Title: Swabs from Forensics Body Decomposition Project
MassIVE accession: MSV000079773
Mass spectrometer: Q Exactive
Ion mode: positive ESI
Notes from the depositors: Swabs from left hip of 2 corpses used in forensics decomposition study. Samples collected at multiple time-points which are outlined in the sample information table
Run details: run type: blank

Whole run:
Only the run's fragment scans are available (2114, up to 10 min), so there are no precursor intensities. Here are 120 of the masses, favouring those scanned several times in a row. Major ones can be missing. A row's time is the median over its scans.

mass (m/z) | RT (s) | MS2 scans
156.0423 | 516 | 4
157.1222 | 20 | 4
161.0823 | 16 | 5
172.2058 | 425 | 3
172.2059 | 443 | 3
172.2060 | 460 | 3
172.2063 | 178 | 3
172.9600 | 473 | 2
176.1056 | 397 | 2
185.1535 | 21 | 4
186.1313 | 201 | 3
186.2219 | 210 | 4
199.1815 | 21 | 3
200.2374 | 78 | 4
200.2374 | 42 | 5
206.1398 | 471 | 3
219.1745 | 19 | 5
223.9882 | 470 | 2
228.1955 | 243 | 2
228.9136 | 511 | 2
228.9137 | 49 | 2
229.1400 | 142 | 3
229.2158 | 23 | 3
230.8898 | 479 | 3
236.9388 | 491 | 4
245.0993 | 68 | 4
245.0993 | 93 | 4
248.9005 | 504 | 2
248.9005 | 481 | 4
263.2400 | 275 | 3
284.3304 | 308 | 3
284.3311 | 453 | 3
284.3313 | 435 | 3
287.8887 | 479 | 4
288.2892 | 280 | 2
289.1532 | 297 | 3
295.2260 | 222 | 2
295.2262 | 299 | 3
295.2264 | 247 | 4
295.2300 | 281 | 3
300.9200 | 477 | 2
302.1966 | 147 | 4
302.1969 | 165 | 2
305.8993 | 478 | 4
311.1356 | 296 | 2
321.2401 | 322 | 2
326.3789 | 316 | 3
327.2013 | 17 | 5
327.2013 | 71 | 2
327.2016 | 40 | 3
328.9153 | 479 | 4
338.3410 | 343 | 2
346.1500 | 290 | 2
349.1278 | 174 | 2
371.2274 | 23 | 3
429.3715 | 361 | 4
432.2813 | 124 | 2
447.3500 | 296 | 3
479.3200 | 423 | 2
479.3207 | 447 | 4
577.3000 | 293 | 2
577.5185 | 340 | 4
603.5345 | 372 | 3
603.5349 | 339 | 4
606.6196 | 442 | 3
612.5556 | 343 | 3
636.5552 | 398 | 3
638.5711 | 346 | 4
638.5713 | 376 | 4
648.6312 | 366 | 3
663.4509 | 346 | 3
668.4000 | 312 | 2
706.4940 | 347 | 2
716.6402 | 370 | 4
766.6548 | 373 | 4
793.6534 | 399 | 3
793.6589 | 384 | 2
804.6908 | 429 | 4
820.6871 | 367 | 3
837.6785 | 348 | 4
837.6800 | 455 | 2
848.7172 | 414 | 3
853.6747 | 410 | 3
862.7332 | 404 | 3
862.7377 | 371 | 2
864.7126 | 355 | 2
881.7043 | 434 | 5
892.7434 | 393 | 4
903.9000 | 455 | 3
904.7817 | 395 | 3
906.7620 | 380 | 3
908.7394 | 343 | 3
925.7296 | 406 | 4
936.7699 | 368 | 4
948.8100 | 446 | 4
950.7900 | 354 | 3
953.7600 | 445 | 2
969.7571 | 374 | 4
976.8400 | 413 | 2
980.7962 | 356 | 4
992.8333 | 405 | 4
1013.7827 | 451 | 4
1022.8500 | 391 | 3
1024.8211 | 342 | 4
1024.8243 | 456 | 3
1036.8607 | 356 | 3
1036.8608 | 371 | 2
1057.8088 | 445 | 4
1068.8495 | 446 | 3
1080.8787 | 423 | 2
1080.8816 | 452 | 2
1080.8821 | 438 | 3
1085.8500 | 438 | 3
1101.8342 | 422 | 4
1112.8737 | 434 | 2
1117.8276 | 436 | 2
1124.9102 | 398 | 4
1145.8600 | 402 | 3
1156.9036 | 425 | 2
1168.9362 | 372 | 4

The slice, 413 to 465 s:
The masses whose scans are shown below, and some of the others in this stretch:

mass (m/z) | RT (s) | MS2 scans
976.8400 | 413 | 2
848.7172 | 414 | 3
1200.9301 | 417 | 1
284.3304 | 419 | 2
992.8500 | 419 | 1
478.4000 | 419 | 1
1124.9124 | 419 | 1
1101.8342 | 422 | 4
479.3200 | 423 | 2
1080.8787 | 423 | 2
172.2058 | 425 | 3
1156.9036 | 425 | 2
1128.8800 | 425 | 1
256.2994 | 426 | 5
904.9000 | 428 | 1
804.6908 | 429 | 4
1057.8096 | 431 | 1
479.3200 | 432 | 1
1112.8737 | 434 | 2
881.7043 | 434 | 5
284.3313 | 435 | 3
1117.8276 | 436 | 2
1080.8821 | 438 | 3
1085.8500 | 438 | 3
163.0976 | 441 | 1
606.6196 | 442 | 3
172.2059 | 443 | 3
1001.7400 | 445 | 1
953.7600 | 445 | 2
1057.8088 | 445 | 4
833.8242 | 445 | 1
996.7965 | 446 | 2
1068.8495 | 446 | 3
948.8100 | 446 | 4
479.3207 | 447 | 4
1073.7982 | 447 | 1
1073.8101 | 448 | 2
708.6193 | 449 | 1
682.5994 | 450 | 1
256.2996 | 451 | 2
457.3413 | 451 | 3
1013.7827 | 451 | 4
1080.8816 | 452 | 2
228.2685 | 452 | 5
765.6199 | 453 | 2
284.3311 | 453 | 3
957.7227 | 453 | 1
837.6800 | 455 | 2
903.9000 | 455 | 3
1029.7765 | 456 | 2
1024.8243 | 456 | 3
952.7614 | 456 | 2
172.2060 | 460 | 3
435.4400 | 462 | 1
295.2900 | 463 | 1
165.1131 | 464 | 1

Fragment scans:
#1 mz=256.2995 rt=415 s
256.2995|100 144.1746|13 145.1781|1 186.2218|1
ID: Composition C17H38N+; not identified further. Confidence 1.00.
Peak formulas, by exact mass:
  256.2995 precursor
  186.2218 C12H28N+ (C5H10 lost)
  144.1746 C9H22N+

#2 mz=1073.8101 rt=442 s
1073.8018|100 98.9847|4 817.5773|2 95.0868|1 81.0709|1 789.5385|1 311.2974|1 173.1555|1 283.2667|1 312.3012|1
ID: [M+Na]+ of C58H114O15; a weak lead is CCCCCCCCCCCCCCCCCC(=O)OCCOCCOCCOCCOCCOCCOCCOCCOCCOCCOCCOCCOC(=O)CCCCCCCCCCCCCCC or something close to it. This scan alone may not settle the call. Confidence 0.57.
Peak formulas, by exact mass:
  1073.8018 precursor
  789.5385 C40H78NaO13+
  311.2974 C20H39O2+
  173.1555 C10H21O2+
  95.0868 C7H11+
  81.0709 C6H9+

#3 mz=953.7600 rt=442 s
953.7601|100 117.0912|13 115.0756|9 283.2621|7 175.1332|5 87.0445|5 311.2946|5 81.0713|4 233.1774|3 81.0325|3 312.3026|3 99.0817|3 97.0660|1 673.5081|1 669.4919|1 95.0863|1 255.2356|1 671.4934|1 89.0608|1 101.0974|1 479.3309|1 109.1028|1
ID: Tentative composition C52H106NO13+. What was isolated is the M+1 isotope of that ion. Confidence 0.53.

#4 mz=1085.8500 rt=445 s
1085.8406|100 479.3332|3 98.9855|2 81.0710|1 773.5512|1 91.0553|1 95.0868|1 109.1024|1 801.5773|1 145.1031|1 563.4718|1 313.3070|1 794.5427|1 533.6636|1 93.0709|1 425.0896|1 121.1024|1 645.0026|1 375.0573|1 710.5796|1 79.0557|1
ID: Fragments with one fitting formula: 121.1024 C9H13+, 109.1024 C8H13+, 95.0868 C7H11+, 93.0709 C7H9+, 91.0553 C7H7+, 81.0710 C6H9+, 79.0557 C6H7+. Possible markers: 91.0553 (benzyl or tropylium). No confident formula. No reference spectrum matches.

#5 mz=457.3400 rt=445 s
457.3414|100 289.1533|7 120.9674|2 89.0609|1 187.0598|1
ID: C24H51NaO4P+; most likely C24H51O4P as [M+Na]+. No structure assigned. Confidence 0.77.
Candidates for C24H51O4P [M+Na]+, with the chance of each:
  didodecyl hydrogen phosphate, CCCCCCCCCCCCOP(=O)(O)OCCCCCCCCCCCC, p=0.38
  Tris(2-ethylhexyl)phosphate, CCCCC(CC)COP(=O)(OCC(CC)CCCC)OCC(CC)CCCC, p=0.09
  tetracosyl dihydrogen phosphate, CCCCCCCCCCCCCCCCCCCCCCCCOP(=O)(O)O, p=0.07
  something else, p=0.46
Peak formulas, by exact mass:
  457.3414 precursor
  289.1533 C12H27NaO4P+

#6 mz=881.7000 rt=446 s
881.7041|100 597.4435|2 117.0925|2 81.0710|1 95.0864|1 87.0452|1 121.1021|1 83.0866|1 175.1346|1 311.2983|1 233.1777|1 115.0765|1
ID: Fragments with one fitting formula: 121.1021 C9H13+, 117.0925 C6H13O2+, 115.0765 C6H11O2+, 95.0864 C7H11+, 87.0452 C4H7O2+, 83.0866 C6H11+, 81.0710 C6H9+. No confident formula. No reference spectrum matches.

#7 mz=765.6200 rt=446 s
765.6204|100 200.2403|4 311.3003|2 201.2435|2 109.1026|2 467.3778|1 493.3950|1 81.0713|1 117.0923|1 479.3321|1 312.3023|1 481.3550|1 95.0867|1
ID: Tentative composition C44H86NaO8+. This ion alone may not settle the call.

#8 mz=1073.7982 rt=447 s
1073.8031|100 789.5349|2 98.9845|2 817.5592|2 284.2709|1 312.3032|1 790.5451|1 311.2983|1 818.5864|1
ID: [M+Na]+ of C58H114O15; a weak lead is CCCCCCCCCCCCCCCCCC(=O)OCCOCCOCCOCCOCCOCCOCCOCCOCCOCCOCCOCCOC(=O)CCCCCCCCCCCCCCC or something close to it. Confidence 0.60.
Peak formulas, by exact mass:
  1073.8031 precursor
  789.5349 C40H78NaO13+

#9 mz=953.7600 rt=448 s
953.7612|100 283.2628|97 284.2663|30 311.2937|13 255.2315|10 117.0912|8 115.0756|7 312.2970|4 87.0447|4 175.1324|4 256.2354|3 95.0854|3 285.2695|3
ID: Tentative composition C52H106NO13+. What was isolated is the M+1 isotope of that ion. Confidence 0.71.

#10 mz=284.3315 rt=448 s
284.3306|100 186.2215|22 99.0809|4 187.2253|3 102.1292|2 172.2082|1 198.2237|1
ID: Tentative composition C19H42N+. Confidence 0.77.
Peak formulas, by exact mass:
  284.3306 precursor
  186.2215 C12H28N+ (C7H14 lost)
  102.1292 C6H16N+

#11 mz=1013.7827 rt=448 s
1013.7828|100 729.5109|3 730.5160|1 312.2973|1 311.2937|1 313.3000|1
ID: Tentative composition C56H110NaO13+. Confidence 0.58.
Candidates for C56H110O13 [M+Na]+, with the chance of each:
  CCCCCCCCCCCCCCCCCC(=O)OCCOCCOCCOCCOCCOCCOCCOCCOCCOCCOC(=O)CCCCCCCCCCCCCCCCC, p=0.46
  something else, p=0.54
Peak formulas, by exact mass:
  1013.7828 precursor
  729.5109 C38H74NaO11+
  311.2937 C20H39O2+

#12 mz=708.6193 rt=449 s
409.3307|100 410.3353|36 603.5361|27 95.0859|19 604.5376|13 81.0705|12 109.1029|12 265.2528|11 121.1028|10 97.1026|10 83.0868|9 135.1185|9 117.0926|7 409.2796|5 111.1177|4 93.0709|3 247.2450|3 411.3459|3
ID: Fragments with one fitting formula: 135.1185 C10H15+, 121.1028 C9H13+, 117.0926 C6H13O2+, 97.1026 C7H13+, 95.0859 C7H11+, 83.0868 C6H11+, 81.0705 C6H9+. No confident formula. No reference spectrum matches.

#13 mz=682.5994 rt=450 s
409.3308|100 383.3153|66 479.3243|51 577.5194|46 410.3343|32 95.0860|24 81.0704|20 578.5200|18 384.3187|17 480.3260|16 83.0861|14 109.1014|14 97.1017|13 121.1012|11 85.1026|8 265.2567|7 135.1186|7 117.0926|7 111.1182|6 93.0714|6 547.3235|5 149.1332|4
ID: C41H80NO6+; most likely C41H76O6 as [M+NH4]+. No structure assigned. Confidence 1.00.
Peak formulas, by exact mass:
  577.5194 C37H69O4+
  409.3308 C25H45O4+
  383.3153 C23H43O4+
  121.1012 C9H13+
  117.0926 C6H13O2+
  111.1182 C8H15+
  109.1014 C8H13+
  97.1017 C7H13+
  95.0860 C7H11+
  93.0714 C7H9+
  85.1026 C6H13+
  83.0861 C6H11+
  81.0704 C6H9+

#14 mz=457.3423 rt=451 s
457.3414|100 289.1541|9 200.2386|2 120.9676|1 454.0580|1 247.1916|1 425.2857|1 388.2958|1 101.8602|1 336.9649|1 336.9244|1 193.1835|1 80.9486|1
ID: Tentative composition C24H51NaO4P+. This scan alone may not settle the call.

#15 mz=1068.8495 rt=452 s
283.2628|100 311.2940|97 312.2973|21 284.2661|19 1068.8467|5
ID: Comes out with scan 2, and the two masses fit one molecule, C58H114O15, as [M+Na]+ there and [M+NH4]+ here. Likely CCCCCCCCCCCCCCCCCC(=O)OCCOCCOCCOCCOCCOCCOCCOCCOCCOCCOCCOCCOC(=O)CCCCCCCCCCCCCCC or a close isomer (C58H114O15, [M+NH4]+). Confidence 0.74.
Peak formulas, by exact mass:
  1068.8467 precursor
  311.2940 C20H39O2+
  283.2628 C18H35O2+

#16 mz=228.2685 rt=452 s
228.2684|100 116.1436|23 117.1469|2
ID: Composition C15H34N+; not identified further. Confidence 1.00.
Peak formulas, by exact mass:
  228.2684 precursor
  116.1436 C7H18N+

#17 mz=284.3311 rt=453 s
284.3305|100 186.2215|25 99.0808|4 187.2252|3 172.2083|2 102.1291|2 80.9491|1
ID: Tentative composition C19H42N+. Confidence 0.77.
Peak formulas, by exact mass:
  284.3305 precursor
  186.2215 C12H28N+ (C7H14 lost)
  102.1291 C6H16N+

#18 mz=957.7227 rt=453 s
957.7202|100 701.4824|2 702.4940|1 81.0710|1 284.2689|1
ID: C52H102NaO13+; most likely C52H102O13 as [M+Na]+. No structure assigned. This ion alone may not settle the call. Confidence 0.75.
Peak formulas, by exact mass:
  957.7202 precursor
  701.4824 C36H70NaO11+
  81.0710 C6H9+

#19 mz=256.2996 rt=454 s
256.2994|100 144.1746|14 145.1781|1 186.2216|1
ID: Composition C17H38N+; not identified further. Confidence 1.00.
Peak formulas, by exact mass:
  256.2994 precursor
  186.2216 C12H28N+ (C5H10 lost)
  144.1746 C9H22N+

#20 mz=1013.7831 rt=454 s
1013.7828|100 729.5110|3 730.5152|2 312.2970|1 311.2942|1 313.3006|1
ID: Tentative composition C56H110NaO13+. Confidence 0.58.
Candidates for C56H110O13 [M+Na]+, with the chance of each:
  CCCCCCCCCCCCCCCCCC(=O)OCCOCCOCCOCCOCCOCCOCCOCCOCCOCCOC(=O)CCCCCCCCCCCCCCCCC, p=0.46
  something else, p=0.54
Peak formulas, by exact mass:
  1013.7828 precursor
  729.5110 C38H74NaO11+
  311.2942 C20H39O2+

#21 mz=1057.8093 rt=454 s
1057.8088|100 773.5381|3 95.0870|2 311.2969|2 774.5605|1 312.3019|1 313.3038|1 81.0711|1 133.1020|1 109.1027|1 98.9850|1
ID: Fragments with one fitting formula: 133.1020 C10H13+, 109.1027 C8H13+, 95.0870 C7H11+, 81.0711 C6H9+. No confident formula. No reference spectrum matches.

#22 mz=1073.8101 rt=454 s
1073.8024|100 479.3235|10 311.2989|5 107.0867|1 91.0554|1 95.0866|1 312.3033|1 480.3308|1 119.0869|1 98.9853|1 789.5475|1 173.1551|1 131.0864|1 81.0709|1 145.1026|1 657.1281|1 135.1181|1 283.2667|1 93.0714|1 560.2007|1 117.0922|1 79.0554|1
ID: Elutes with scan 15, and together they fit one molecule, C58H114O15, as [M+NH4]+ there and [M+Na]+ here. [M+Na]+ of C58H114O15; a weak lead is CCCCCCCCCCCCCCCCCC(=O)OCCOCCOCCOCCOCCOCCOCCOCCOCCOCCOCCOCCOC(=O)CCCCCCCCCCCCCCC or something close to it. This scan alone may not settle the call. Confidence 0.57.
Peak formulas, by exact mass:
  1073.8024 precursor
  479.3235 C24H47O9+
  173.1551 C10H21O2+
  145.1026 C11H13+
  135.1181 C10H15+
  131.0864 C10H11+
  119.0869 C9H11+
  117.0922 C6H13O2+
  107.0867 C8H11+
  95.0866 C7H11+
  93.0714 C7H9+
  91.0554 C7H7+
  81.0709 C6H9+
  79.0554 C6H7+

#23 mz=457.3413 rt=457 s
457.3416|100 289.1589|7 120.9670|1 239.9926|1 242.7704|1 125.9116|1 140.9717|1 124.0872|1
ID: Tentative composition C24H51NaO4P+.

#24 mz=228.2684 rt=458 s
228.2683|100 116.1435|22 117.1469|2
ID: Composition C15H34N+; not identified further. Confidence 0.98. Likely class: Organonitrogen compounds.
Peak formulas, by exact mass:
  228.2683 precursor
  116.1435 C7H18N+

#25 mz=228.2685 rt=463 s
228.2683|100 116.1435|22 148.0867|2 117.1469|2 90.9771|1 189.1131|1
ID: Composition C15H34N+; not identified further. Confidence 1.00. Likely class: Organonitrogen compounds.
Peak formulas, by exact mass:
  228.2683 precursor
  116.1435 C7H18N+

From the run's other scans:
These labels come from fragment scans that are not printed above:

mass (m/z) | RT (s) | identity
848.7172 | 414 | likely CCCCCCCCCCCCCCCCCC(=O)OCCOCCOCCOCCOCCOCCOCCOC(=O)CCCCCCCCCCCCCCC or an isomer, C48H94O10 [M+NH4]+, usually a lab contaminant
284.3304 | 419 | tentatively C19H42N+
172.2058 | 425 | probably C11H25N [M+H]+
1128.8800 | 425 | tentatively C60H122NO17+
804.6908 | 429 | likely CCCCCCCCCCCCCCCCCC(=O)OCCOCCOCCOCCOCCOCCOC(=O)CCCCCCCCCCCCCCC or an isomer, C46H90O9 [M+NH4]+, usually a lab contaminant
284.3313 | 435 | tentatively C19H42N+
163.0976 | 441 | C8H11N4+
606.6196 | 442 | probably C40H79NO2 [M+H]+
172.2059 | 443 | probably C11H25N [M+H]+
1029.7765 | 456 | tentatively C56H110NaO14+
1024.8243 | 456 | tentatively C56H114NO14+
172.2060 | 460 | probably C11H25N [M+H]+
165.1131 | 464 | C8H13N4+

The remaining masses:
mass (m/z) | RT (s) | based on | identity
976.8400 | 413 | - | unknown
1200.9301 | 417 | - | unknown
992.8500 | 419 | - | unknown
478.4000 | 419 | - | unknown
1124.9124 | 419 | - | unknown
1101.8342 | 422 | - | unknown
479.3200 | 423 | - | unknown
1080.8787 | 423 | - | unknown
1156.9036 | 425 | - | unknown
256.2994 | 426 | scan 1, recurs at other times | C17H38N+ (perhaps background, or a peak's tail)
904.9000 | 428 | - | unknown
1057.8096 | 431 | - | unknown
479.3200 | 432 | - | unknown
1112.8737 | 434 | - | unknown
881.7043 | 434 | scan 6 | unknown
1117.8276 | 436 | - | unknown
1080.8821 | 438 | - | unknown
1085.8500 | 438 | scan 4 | unknown
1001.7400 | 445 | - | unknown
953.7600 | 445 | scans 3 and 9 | perhaps an isotope peak of C52H106NO13+
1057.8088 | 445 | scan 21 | unknown
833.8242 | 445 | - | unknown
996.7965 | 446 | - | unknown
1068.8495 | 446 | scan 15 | likely CCCCCCCCCCCCCCCCCC(=O)OCCOCCOCCOCCOCCOCCOCCOCCOCCOCCOCCOCCOC(=O)CCCCCCCCCCCCCCC or an isomer, C58H114O15 [M+NH4]+, usually a lab contaminant
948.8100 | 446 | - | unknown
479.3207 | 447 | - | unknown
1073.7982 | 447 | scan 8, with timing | probably [M+Na]+ of the molecule that gives 1068.8495 (C58H114O15), usually a lab contaminant
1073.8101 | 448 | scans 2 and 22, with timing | probably [M+Na]+ of the molecule that gives 1068.8495 (C58H114O15), usually a lab contaminant
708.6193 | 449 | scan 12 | unknown
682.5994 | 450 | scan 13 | probably C41H76O6 [M+NH4]+
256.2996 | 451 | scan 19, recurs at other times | C17H38N+ (perhaps background, or a peak's tail)
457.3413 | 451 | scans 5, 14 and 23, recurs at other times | probably C24H51O4P [M+Na]+ (perhaps background, or a peak's tail)
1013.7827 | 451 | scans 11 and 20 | tentatively C56H110NaO13+
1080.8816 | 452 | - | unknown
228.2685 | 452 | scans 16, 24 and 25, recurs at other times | C15H34N+ (perhaps background, or a peak's tail)
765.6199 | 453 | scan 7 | tentatively C44H86NaO8+
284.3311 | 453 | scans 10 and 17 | tentatively C19H42N+
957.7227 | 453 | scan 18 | probably C52H102O13 [M+Na]+
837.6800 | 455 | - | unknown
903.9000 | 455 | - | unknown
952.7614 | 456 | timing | probably [M+NH4]+ of the molecule that gives 957.7227 (C52H102O13)
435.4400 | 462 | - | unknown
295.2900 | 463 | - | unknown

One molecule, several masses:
- At 446 s, 3 masses probably come from one molecule, likely CCCCCCCCCCCCCCCCCC(=O)OCCOCCOCCOCCOCCOCCOCCOCCOCCOCCOCCOCCOC(=O)CCCCCCCCCCCCCCC or an isomer (C58H114O15), usually a lab contaminant: 1068.8495 [M+NH4]+, 1073.7982 [M+Na]+ and 1073.8101 [M+Na]+.
- At 453 s, 2 masses probably come from one molecule, C52H102O13: 957.7227 [M+Na]+ and 952.7614 [M+NH4]+.